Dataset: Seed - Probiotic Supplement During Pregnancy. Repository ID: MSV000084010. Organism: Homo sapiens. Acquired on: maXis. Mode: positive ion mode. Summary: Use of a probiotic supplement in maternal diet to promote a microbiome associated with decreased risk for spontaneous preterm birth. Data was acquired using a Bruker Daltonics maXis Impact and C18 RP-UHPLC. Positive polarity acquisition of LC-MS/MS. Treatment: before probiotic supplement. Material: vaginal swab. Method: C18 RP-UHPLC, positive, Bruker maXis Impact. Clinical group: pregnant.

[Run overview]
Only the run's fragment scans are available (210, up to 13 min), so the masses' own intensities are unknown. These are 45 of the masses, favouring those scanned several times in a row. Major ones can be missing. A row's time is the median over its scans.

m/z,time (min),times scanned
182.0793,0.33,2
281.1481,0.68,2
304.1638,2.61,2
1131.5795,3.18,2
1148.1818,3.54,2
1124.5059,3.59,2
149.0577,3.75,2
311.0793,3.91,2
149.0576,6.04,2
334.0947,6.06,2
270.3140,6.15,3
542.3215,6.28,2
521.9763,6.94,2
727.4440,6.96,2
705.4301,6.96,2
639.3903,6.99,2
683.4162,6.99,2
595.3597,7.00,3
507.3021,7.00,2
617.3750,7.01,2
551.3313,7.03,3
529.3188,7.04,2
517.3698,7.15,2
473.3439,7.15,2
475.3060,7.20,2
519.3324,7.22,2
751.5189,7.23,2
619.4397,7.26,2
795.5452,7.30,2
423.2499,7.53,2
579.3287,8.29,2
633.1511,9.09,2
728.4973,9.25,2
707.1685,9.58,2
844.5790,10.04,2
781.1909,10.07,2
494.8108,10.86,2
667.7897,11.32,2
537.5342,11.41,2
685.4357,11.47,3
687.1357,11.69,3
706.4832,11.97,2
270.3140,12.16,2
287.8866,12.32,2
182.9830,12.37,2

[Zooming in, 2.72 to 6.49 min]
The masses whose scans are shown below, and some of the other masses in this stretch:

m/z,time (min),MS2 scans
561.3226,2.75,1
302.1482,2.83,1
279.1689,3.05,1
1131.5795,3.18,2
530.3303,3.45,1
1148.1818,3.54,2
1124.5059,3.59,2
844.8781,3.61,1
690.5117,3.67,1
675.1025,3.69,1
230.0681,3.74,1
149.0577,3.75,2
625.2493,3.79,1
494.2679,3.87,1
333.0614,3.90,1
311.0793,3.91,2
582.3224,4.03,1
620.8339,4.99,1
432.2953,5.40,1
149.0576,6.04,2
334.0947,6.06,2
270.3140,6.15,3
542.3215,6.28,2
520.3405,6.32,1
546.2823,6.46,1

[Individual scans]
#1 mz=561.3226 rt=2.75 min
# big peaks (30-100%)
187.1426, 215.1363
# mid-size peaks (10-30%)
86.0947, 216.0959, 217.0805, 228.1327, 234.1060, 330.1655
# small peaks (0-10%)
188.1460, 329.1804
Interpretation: Ion C24H45N6O9+, likely [M+H]+ of C24H44N6O9; structure open. (p = 0.99). Likely class: Carboxylic acids and derivatives.
Peak formulas, by exact mass: 86.0947: C5H12N+ | 234.1060: C8H16N3O5+

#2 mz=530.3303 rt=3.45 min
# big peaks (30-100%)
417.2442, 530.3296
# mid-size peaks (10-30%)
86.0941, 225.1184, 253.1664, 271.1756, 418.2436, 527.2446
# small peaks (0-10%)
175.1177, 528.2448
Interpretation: Ion C23H44N7O7+, likely [M+H]+ of C23H43N7O7; structure open. (p = 0.90).
Peak formulas, by exact mass: 225.1184: C6H17N4O5+ | 417.2442: C17H33N6O6+ (C6H11NO lost) | 530.3296: C23H44N7O7+ precursor

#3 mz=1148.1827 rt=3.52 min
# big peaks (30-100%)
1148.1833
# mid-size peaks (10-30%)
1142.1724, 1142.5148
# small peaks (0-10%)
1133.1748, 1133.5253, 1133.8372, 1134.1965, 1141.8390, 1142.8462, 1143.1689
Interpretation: Formula: undetermined. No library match.

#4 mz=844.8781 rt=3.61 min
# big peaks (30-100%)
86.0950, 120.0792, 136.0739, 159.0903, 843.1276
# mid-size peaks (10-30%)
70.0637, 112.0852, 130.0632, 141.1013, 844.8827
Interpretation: Fragments with one fitting formula: 86.0950 C5H12N+, 70.0637 C4H8N+. Formula: undetermined. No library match.

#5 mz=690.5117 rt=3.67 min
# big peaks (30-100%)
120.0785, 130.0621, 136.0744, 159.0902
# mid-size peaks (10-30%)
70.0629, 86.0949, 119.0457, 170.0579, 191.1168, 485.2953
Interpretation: Fragments with one fitting formula: 86.0949 C5H12N+. Formula: undetermined. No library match.

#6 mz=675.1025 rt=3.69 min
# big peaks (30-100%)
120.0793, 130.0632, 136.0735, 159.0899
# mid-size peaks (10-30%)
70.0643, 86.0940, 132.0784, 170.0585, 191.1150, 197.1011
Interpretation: Fragments with one fitting formula: 70.0643 C4H8N+. Formula: undetermined. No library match.

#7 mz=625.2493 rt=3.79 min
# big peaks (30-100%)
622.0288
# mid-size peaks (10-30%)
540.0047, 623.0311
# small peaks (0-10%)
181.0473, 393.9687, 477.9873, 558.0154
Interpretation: Best ion formula, uncertain: C36H37N2O8+. Some main peaks are unassigned, so the spectrum may be mixed.

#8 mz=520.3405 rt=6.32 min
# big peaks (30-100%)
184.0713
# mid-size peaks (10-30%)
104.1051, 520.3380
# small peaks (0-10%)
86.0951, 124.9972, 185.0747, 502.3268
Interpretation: C26H50NO7P, seen as [M+H]+: LPC 18:2. The chain is known only by its carbons and double bonds.
Peak formulas, by exact mass: 86.0951: C5H12N+ | 502.3268: C26H49NO6P+ (H2O lost) | 520.3380: C26H51NO7P+ precursor

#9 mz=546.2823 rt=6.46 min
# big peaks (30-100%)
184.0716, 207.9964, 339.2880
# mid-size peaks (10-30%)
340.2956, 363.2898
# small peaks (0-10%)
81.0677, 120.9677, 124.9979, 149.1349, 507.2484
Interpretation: Composition C24H46NNaO9P+; not identified further. (p = 0.96). Likely class: Glycerophospholipids.
Peak formulas, by exact mass: 120.9677: C2H2O4P+ | 340.2956: C22H39NNa+

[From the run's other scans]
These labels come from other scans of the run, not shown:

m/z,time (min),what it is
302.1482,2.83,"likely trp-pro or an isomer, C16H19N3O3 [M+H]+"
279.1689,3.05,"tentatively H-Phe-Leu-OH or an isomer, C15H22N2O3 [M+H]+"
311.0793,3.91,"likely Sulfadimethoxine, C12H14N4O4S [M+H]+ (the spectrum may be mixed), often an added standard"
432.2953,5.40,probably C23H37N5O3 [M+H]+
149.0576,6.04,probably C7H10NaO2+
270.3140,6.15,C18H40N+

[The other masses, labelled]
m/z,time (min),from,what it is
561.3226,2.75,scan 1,probably C24H44N6O9 [M+H]+
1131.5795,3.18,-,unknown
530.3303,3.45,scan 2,probably C23H43N7O7 [M+H]+
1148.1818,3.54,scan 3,unknown
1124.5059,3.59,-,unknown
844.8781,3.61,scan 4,unknown
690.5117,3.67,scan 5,unknown
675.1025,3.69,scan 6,unknown
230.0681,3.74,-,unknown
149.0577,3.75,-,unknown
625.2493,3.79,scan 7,tentatively C36H37N2O8+ (the spectrum may be mixed)
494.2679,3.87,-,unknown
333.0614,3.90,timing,"probably [M+Na]+ of the molecule that gives 311.0793 (likely Sulfadimethoxine), often an added standard"
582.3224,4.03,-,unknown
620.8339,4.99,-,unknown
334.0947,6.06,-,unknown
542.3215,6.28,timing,probably [M+Na]+ of the molecule that gives 520.3405 (putatively LPC 18:2)
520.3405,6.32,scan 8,"putatively LPC 18:2, C26H50NO7P [M+H]+"
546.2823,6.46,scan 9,C24H46NNaO9P+

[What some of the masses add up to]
- At 3.91 min, 2 masses probably come from one molecule, likely Sulfadimethoxine (C12H14N4O4S), often an added standard: 311.0793 [M+H]+ and 333.0614 [M+Na]+.
- At 6.32 min, 2 masses probably come from one molecule, putatively LPC 18:2 (C26H50NO7P): 520.3405 [M+H]+ and 542.3215 [M+Na]+.